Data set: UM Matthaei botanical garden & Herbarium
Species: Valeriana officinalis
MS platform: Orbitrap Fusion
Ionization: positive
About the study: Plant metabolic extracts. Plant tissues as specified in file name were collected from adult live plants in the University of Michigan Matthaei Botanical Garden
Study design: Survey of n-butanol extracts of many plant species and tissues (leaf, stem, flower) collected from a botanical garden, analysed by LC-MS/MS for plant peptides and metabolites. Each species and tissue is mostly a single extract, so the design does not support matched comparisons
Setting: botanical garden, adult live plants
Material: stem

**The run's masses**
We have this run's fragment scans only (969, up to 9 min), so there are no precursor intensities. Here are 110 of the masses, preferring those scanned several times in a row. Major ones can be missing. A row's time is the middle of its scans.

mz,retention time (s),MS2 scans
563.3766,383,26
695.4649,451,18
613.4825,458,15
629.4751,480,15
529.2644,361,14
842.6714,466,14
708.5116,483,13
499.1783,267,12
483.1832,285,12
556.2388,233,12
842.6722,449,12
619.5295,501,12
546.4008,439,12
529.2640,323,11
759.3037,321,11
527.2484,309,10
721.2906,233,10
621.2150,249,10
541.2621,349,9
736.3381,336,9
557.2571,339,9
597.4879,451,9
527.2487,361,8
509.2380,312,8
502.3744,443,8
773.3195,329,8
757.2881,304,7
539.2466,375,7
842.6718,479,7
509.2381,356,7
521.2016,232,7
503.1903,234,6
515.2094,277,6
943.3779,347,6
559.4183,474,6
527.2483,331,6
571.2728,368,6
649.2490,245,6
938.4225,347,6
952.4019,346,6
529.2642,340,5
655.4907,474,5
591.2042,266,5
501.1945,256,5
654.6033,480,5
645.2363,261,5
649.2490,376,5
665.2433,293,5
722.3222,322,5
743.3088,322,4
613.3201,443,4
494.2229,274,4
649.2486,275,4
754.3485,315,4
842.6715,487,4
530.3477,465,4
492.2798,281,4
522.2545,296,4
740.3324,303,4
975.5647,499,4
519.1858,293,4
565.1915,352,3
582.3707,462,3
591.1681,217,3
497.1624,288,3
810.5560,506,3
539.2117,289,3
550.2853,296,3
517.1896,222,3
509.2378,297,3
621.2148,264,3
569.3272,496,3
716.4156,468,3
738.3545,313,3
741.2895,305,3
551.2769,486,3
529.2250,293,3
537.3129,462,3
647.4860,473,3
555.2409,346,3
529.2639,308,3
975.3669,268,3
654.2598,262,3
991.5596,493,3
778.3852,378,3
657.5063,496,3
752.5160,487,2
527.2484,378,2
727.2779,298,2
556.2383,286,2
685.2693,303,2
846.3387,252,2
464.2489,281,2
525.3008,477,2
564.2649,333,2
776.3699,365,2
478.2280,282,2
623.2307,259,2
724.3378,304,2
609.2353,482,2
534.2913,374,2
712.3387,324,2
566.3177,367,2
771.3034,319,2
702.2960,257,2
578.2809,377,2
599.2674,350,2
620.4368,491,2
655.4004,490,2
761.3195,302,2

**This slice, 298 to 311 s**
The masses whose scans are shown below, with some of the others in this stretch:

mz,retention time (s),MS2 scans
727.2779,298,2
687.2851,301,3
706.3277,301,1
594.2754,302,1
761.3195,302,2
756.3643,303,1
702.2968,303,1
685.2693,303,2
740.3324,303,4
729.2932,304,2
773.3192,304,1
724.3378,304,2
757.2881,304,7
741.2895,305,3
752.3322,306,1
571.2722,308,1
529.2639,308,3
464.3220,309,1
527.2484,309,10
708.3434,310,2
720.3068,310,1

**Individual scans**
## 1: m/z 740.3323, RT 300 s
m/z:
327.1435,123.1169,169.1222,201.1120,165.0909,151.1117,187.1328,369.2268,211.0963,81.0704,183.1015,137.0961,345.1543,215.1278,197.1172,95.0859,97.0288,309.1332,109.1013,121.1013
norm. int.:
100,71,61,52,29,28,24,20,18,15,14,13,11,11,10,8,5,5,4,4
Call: C32H54NO18+; most likely C32H50O18 as [M+NH4]+. No structure assigned.
Peak formulas, by exact mass:
369.2268 = C20H33O6+
345.1543 = C16H25O8+
327.1435 = C16H23O7+
309.1332 = C16H21O6+
215.1278 = C11H19O4+
211.0963 = C11H15O4+
201.1120 = C10H17O4+
197.1172 = C11H17O3+
187.1328 = C10H19O3+
183.1015 = C10H15O3+
169.1222 = C10H17O2+
165.0909 = C10H13O2+
151.1117 = C10H15O+
137.0961 = C9H13O+
123.1169 = C9H15+
121.1013 = C9H13+
109.1013 = C8H13+
97.0288 = C5H5O2+
95.0859 = C7H11+
81.0704 = C6H9+

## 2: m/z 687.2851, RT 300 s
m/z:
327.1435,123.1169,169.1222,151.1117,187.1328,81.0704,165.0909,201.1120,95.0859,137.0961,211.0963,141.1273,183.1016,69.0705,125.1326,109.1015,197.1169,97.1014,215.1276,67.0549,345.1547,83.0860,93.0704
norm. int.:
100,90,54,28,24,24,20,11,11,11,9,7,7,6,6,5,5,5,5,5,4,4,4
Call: Ion formula probably C32H47O16+. This ion alone may not settle the call.
Peak formulas, by exact mass:
345.1547 = C16H25O8+
327.1435 = C16H23O7+
215.1276 = C11H19O4+
211.0963 = C11H15O4+
201.1120 = C10H17O4+
197.1169 = C11H17O3+
187.1328 = C10H19O3+
183.1016 = C10H15O3+
169.1222 = C10H17O2+
165.0909 = C10H13O2+
151.1117 = C10H15O+
141.1273 = C9H17O+
137.0961 = C9H13O+
125.1326 = C9H17+
123.1169 = C9H15+
109.1015 = C8H13+
97.1014 = C7H13+
95.0859 = C7H11+
93.0704 = C7H9+
83.0860 = C6H11+
81.0704 = C6H9+
69.0705 = C5H9+
67.0549 = C5H7+

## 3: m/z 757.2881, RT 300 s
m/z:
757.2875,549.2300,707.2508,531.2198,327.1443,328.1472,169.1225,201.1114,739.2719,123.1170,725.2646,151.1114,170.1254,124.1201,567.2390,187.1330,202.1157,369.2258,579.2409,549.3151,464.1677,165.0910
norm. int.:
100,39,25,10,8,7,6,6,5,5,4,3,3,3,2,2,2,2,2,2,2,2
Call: Ranked ion formulas (unconfirmed): C42H45O13+, score 0.16. Neutral losses: CH4O to 725.2646. Low-mass fragments fit 169.1225 C10H17O2+, 123.1170 C9H15+.

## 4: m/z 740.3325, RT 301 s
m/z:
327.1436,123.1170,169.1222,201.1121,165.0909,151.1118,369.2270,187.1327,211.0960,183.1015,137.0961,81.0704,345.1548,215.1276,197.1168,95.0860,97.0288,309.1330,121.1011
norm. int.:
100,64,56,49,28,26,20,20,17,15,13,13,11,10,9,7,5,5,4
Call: C32H54NO18+; most likely C32H50O18 as [M+NH4]+. No structure assigned.
Peak formulas, by exact mass:
369.2270 = C20H33O6+
345.1548 = C16H25O8+
327.1436 = C16H23O7+
309.1330 = C16H21O6+
215.1276 = C11H19O4+
211.0960 = C11H15O4+
201.1121 = C10H17O4+
197.1168 = C11H17O3+
187.1327 = C10H19O3+
183.1015 = C10H15O3+
169.1222 = C10H17O2+
165.0909 = C10H13O2+
151.1118 = C10H15O+
137.0961 = C9H13O+
123.1170 = C9H15+
121.1011 = C9H13+
97.0288 = C5H5O2+
95.0860 = C7H11+
81.0704 = C6H9+

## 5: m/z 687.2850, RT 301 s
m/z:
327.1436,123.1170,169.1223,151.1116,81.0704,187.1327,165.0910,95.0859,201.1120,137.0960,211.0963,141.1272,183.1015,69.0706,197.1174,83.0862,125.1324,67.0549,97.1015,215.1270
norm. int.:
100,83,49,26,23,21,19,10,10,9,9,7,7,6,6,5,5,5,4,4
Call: Ion formula probably C32H47O16+. This ion alone may not settle the call.
Peak formulas, by exact mass:
327.1436 = C16H23O7+
215.1270 = C11H19O4+
211.0963 = C11H15O4+
201.1120 = C10H17O4+
197.1174 = C11H17O3+
187.1327 = C10H19O3+
183.1015 = C10H15O3+
169.1223 = C10H17O2+
165.0910 = C10H13O2+
151.1116 = C10H15O+
141.1272 = C9H17O+
137.0960 = C9H13O+
125.1324 = C9H17+
123.1170 = C9H15+
97.1015 = C7H13+
95.0859 = C7H11+
83.0862 = C6H11+
81.0704 = C6H9+
69.0706 = C5H9+
67.0549 = C5H7+

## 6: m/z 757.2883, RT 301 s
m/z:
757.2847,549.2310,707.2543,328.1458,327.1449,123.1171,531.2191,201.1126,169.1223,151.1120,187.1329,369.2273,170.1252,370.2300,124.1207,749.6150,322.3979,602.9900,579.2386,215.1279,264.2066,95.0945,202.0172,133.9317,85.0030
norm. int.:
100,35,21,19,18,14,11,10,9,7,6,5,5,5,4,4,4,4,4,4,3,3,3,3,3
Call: Ranked ion formulas (unconfirmed): C33H50NaO18+, score 0.16. Low-mass fragments fit 151.1120 C10H15O+, 123.1171 C9H15+.

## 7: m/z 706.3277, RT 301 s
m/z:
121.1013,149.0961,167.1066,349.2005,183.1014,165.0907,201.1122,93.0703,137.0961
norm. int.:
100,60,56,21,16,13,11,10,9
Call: C32H52NO16+; most likely C32H48O16 as [M+NH4]+. No structure assigned.
Peak formulas, by exact mass:
349.2005 = C20H29O5+
201.1122 = C10H17O4+
183.1014 = C10H15O3+
167.1066 = C10H15O2+
165.0907 = C10H13O2+
149.0961 = C10H13O+
137.0961 = C9H13O+
121.1013 = C9H13+
93.0703 = C7H9+

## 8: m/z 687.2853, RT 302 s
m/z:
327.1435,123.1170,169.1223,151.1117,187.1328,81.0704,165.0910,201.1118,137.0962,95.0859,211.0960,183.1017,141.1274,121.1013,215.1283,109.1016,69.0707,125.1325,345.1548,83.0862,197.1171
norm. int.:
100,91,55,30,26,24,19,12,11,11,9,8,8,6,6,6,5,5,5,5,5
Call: Ion formula probably C32H47O16+. This ion alone may not settle the call.
Peak formulas, by exact mass:
345.1548 = C16H25O8+
327.1435 = C16H23O7+
215.1283 = C11H19O4+
211.0960 = C11H15O4+
201.1118 = C10H17O4+
197.1171 = C11H17O3+
187.1328 = C10H19O3+
183.1017 = C10H15O3+
169.1223 = C10H17O2+
165.0910 = C10H13O2+
151.1117 = C10H15O+
141.1274 = C9H17O+
137.0962 = C9H13O+
125.1325 = C9H17+
123.1170 = C9H15+
121.1013 = C9H13+
109.1016 = C8H13+
95.0859 = C7H11+
83.0862 = C6H11+
81.0704 = C6H9+
69.0707 = C5H9+

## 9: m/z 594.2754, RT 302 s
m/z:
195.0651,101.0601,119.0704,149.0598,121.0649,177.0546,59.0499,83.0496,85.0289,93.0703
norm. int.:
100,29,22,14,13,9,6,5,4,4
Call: Ion formula probably C26H44NO14+.
Peak formulas, by exact mass:
195.0651 = C10H11O4+
177.0546 = C10H9O3+
149.0598 = C9H9O2+
121.0649 = C8H9O+
119.0704 = C5H11O3+
101.0601 = C5H9O2+
93.0703 = C7H9+
85.0289 = C4H5O2+
83.0496 = C5H7O+
59.0499 = C3H7O+

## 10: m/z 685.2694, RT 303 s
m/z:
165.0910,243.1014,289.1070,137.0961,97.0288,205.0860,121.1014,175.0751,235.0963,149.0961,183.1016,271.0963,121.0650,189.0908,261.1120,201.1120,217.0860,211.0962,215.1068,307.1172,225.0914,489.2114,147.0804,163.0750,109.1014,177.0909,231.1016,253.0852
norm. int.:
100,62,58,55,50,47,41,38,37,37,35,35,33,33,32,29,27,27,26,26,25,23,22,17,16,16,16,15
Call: Ion formula probably C32H45O16+.
Peak formulas, by exact mass:
489.2114 = C26H33O9+
307.1172 = C16H19O6+
289.1070 = C16H17O5+
271.0963 = C16H15O4+
261.1120 = C15H17O4+
253.0852 = C16H13O3+
243.1014 = C15H15O3+
235.0963 = C13H15O4+
231.1016 = C14H15O3+
225.0914 = C15H13O2+
217.0860 = C13H13O3+
215.1068 = C14H15O2+
211.0962 = C11H15O4+
205.0860 = C12H13O3+
201.1120 = C10H17O4+
189.0908 = C12H13O2+
183.1016 = C10H15O3+
177.0909 = C11H13O2+
175.0751 = C11H11O2+
165.0910 = C10H13O2+
163.0750 = C10H11O2+
149.0961 = C10H13O+
147.0804 = C10H11O+
137.0961 = C9H13O+
121.1014 = C9H13+
121.0650 = C8H9O+
109.1014 = C8H13+
97.0288 = C5H5O2+

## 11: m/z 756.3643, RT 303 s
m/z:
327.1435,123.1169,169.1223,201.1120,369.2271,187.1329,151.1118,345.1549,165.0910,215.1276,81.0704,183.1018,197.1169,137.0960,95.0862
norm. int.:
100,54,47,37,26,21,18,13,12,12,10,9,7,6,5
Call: Ranked ion formulas (unconfirmed): C33H58NO18+, score 0.74. Top candidate: [M+NH4]+ of C33H54O18. Under C33H58NO18+: peaks explained: 369.2271 C20H33O6+, 345.1549 C16H25O8+, 327.1435 C16H23O7+, 215.1276 C11H19O4+, 201.1120 C10H17O4+, 197.1169 C11H17O3+, 187.1329 C10H19O3+, 183.1018 C10H15O3+, 169.1223 C10H17O2+, 165.0910 C10H13O2+, 151.1118 C10H15O+, 137.0960 C9H13O+, 123.1169 C9H15+, 95.0862 C7H11+, 81.0704 C6H9+.

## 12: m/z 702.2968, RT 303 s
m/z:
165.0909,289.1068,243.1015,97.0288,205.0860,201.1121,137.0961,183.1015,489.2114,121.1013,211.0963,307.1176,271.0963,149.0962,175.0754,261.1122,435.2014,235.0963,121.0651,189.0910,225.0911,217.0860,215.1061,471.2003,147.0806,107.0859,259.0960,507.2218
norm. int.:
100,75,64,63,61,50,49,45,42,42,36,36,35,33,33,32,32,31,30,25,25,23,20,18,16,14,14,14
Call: C32H48NO16+; most likely C32H44O16 as [M+NH4]+. No structure assigned.
Peak formulas, by exact mass:
507.2218 = C26H35O10+
489.2114 = C26H33O9+
435.2014 = C23H31O8+
307.1176 = C16H19O6+
289.1068 = C16H17O5+
271.0963 = C16H15O4+
261.1122 = C15H17O4+
259.0960 = C15H15O4+
243.1015 = C15H15O3+
235.0963 = C13H15O4+
225.0911 = C15H13O2+
217.0860 = C13H13O3+
215.1061 = C14H15O2+
211.0963 = C11H15O4+
205.0860 = C12H13O3+
201.1121 = C10H17O4+
189.0910 = C12H13O2+
183.1015 = C10H15O3+
175.0754 = C11H11O2+
165.0909 = C10H13O2+
149.0962 = C10H13O+
147.0806 = C10H11O+
137.0961 = C9H13O+
121.1013 = C9H13+
121.0651 = C8H9O+
107.0859 = C8H11+
97.0288 = C5H5O2+

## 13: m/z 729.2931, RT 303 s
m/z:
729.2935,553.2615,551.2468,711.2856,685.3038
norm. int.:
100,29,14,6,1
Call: Ion formula probably C32H50NaO17+.
Peak formulas, by exact mass:
729.2935 = precursor
711.2856 = C32H48NaO16+ (H2O lost)
685.3038 = C31H50NaO15+ (CO2 lost)
553.2615 = C26H42NaO11+

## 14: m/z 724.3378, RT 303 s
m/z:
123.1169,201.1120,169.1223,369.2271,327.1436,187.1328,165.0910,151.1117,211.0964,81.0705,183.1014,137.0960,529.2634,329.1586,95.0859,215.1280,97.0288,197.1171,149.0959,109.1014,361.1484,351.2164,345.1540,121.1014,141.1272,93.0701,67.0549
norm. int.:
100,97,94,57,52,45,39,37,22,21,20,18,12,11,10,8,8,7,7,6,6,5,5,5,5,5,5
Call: C32H54NO17+; most likely C32H50O17 as [M+NH4]+. No structure assigned.
Peak formulas, by exact mass:
529.2634 = C26H41O11+
369.2271 = C20H33O6+
361.1484 = C16H25O9+
351.2164 = C20H31O5+
345.1540 = C16H25O8+
329.1586 = C16H25O7+
327.1436 = C16H23O7+
215.1280 = C11H19O4+
211.0964 = C11H15O4+
201.1120 = C10H17O4+
197.1171 = C11H17O3+
187.1328 = C10H19O3+
183.1014 = C10H15O3+
169.1223 = C10H17O2+
165.0910 = C10H13O2+
151.1117 = C10H15O+
149.0959 = C10H13O+
141.1272 = C9H17O+
137.0960 = C9H13O+
123.1169 = C9H15+
121.1014 = C9H13+
109.1014 = C8H13+
97.0288 = C5H5O2+
95.0859 = C7H11+
93.0701 = C7H9+
81.0705 = C6H9+
67.0549 = C5H7+

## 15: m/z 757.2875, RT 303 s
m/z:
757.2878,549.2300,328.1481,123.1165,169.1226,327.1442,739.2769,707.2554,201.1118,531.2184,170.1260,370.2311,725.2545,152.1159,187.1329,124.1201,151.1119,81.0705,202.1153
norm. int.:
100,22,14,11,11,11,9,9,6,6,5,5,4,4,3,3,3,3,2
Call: Ion formula probably C33H50NaO18+. This ion alone may not settle the call.
Peak formulas, by exact mass:
757.2878 = precursor
739.2769 = C33H48NaO17+ (H2O lost)
549.2300 = C26H38NaO11+
531.2184 = C26H36NaO10+
327.1442 = C16H23O7+
201.1118 = C10H17O4+
187.1329 = C10H19O3+
169.1226 = C10H17O2+
151.1119 = C10H15O+
123.1165 = C9H15+
81.0705 = C6H9+

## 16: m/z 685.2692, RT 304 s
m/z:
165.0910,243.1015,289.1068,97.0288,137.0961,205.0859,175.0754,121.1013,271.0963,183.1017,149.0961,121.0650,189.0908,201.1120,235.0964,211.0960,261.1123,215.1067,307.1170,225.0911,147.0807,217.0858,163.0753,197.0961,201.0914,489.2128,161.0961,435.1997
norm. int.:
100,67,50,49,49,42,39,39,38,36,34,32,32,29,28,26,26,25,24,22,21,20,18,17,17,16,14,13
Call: Elutes with scan 12, and together they fit one molecule, C32H44O16, as [M+NH4]+ there and [M+H]+ here. That would make the ion C32H45O16+.
Peak formulas, by exact mass:
489.2128 = C26H33O9+
435.1997 = C23H31O8+
307.1170 = C16H19O6+
289.1068 = C16H17O5+
271.0963 = C16H15O4+
261.1123 = C15H17O4+
243.1015 = C15H15O3+
235.0964 = C13H15O4+
225.0911 = C15H13O2+
217.0858 = C13H13O3+
215.1067 = C14H15O2+
211.0960 = C11H15O4+
205.0859 = C12H13O3+
201.1120 = C10H17O4+
201.0914 = C13H13O2+
197.0961 = C14H13O+
189.0908 = C12H13O2+
183.1017 = C10H15O3+
175.0754 = C11H11O2+
165.0910 = C10H13O2+
163.0753 = C10H11O2+
161.0961 = C11H13O+
149.0961 = C10H13O+
147.0807 = C10H11O+
137.0961 = C9H13O+
121.1013 = C9H13+
121.0650 = C8H9O+
97.0288 = C5H5O2+

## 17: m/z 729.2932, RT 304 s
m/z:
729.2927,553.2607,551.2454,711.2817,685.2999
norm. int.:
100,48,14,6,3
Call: Appears at about the same time as scan 14, and the two masses fit one molecule, C32H50O17, as [M+NH4]+ there and [M+Na]+ here. That would make the ion C32H50NaO17+.
Peak formulas, by exact mass:
729.2927 = precursor
711.2817 = C32H48NaO16+ (H2O lost)
553.2607 = C26H42NaO11+
551.2454 = C26H40NaO11+

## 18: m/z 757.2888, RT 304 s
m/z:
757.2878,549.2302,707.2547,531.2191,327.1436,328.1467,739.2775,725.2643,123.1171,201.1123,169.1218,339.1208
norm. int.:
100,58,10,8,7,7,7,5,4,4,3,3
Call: Ranked ion formulas (unconfirmed): C38H46N4NaO9S+, score 0.11. Neutral losses: H2O to 739.2775. Low-mass fragments fit 123.1171 C9H15+.

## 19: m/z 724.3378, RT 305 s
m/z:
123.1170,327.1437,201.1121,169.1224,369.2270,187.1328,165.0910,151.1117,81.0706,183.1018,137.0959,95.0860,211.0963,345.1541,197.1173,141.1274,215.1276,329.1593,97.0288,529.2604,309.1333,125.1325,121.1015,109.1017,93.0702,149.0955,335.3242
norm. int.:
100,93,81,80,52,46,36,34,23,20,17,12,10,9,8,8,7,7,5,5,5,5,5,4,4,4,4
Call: C32H54NO17+; most likely C32H50O17 as [M+NH4]+. No structure assigned.
Peak formulas, by exact mass:
369.2270 = C20H33O6+
345.1541 = C16H25O8+
329.1593 = C16H25O7+
327.1437 = C16H23O7+
309.1333 = C16H21O6+
215.1276 = C11H19O4+
211.0963 = C11H15O4+
201.1121 = C10H17O4+
197.1173 = C11H17O3+
187.1328 = C10H19O3+
183.1018 = C10H15O3+
169.1224 = C10H17O2+
165.0910 = C10H13O2+
151.1117 = C10H15O+
149.0955 = C10H13O+
141.1274 = C9H17O+
137.0959 = C9H13O+
125.1325 = C9H17+
123.1170 = C9H15+
121.1015 = C9H13+
109.1017 = C8H13+
97.0288 = C5H5O2+
95.0860 = C7H11+
93.0702 = C7H9+
81.0706 = C6H9+

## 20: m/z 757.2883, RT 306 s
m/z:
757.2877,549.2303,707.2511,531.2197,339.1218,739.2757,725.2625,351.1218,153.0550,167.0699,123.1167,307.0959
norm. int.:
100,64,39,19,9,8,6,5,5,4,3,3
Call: Ranked ion formulas (unconfirmed): C42H45O13+, score 0.45; C33H50NaO18+, score 0.32; C30H49N2O20+, score 0.18. Neutral losses: H2O to 739.2757. Low-mass fragments fit 153.0550 C8H9O3+.

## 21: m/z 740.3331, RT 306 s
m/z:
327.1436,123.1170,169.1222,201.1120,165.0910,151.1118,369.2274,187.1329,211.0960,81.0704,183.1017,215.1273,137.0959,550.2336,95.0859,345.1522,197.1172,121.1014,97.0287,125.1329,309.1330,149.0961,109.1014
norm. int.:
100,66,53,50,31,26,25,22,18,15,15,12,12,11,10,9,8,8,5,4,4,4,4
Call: C32H54NO18+; most likely C32H50O18 as [M+NH4]+. No structure assigned.
Peak formulas, by exact mass:
550.2336 = C20H40NO16+
369.2274 = C20H33O6+
327.1436 = C16H23O7+
309.1330 = C16H21O6+
215.1273 = C11H19O4+
211.0960 = C11H15O4+
201.1120 = C10H17O4+
197.1172 = C11H17O3+
187.1329 = C10H19O3+
183.1017 = C10H15O3+
169.1222 = C10H17O2+
165.0910 = C10H13O2+
151.1118 = C10H15O+
149.0961 = C10H13O+
137.0959 = C9H13O+
125.1329 = C9H17+
123.1170 = C9H15+
121.1014 = C9H13+
109.1014 = C8H13+
97.0287 = C5H5O2+
95.0859 = C7H11+
81.0704 = C6H9+

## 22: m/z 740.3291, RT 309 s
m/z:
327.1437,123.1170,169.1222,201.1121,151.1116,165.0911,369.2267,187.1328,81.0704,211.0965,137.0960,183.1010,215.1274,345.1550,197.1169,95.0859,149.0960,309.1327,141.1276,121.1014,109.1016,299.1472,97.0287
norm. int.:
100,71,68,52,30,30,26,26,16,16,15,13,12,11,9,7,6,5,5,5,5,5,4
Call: C32H54NO18+; most likely C32H50O18 as [M+NH4]+. No structure assigned.
Peak formulas, by exact mass:
369.2267 = C20H33O6+
345.1550 = C16H25O8+
327.1437 = C16H23O7+
309.1327 = C16H21O6+
215.1274 = C11H19O4+
211.0965 = C11H15O4+
201.1121 = C10H17O4+
197.1169 = C11H17O3+
187.1328 = C10H19O3+
183.1010 = C10H15O3+
169.1222 = C10H17O2+
165.0911 = C10H13O2+
151.1116 = C10H15O+
149.0960 = C10H13O+
141.1276 = C9H17O+
137.0960 = C9H13O+
123.1170 = C9H15+
121.1014 = C9H13+
109.1016 = C8H13+
97.0287 = C5H5O2+
95.0859 = C7H11+
81.0704 = C6H9+

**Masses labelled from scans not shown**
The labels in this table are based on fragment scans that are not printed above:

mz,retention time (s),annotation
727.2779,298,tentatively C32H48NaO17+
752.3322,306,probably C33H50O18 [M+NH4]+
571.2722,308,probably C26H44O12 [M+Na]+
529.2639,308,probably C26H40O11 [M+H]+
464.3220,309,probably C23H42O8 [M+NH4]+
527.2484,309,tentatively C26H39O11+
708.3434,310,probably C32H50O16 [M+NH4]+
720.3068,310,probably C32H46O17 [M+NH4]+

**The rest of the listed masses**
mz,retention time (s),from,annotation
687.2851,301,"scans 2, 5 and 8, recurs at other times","tentatively C32H47O16+ (perhaps background, or a peak's tail)"
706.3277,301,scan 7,probably C32H48O16 [M+NH4]+
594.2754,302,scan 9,tentatively C26H44NO14+
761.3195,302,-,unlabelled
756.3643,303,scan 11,unlabelled
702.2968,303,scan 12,probably C32H44O16 [M+NH4]+
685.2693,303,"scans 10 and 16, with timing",probably [M+H]+ of the molecule that gives 702.2968 (C32H44O16)
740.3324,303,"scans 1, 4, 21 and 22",probably C32H50O18 [M+NH4]+
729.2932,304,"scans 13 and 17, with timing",probably [M+Na]+ of the molecule that gives 724.3378 (C32H50O17)
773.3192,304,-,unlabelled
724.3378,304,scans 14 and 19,probably C32H50O17 [M+NH4]+
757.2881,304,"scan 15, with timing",probably [M+Na]+ of the molecule that gives 752.3322 (C33H50O18)
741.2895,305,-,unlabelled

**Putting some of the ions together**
- At 303 s, 2 masses probably come from one molecule, C32H44O16: 702.2968 [M+NH4]+ and 685.2693 [M+H]+.
- At 304 s, 2 masses probably come from one molecule, C32H50O17: 724.3378 [M+NH4]+ and 729.2932 [M+Na]+.
- At 306 s, 2 masses probably come from one molecule, C33H50O18: 752.3322 [M+NH4]+ and 757.2881 [M+Na]+.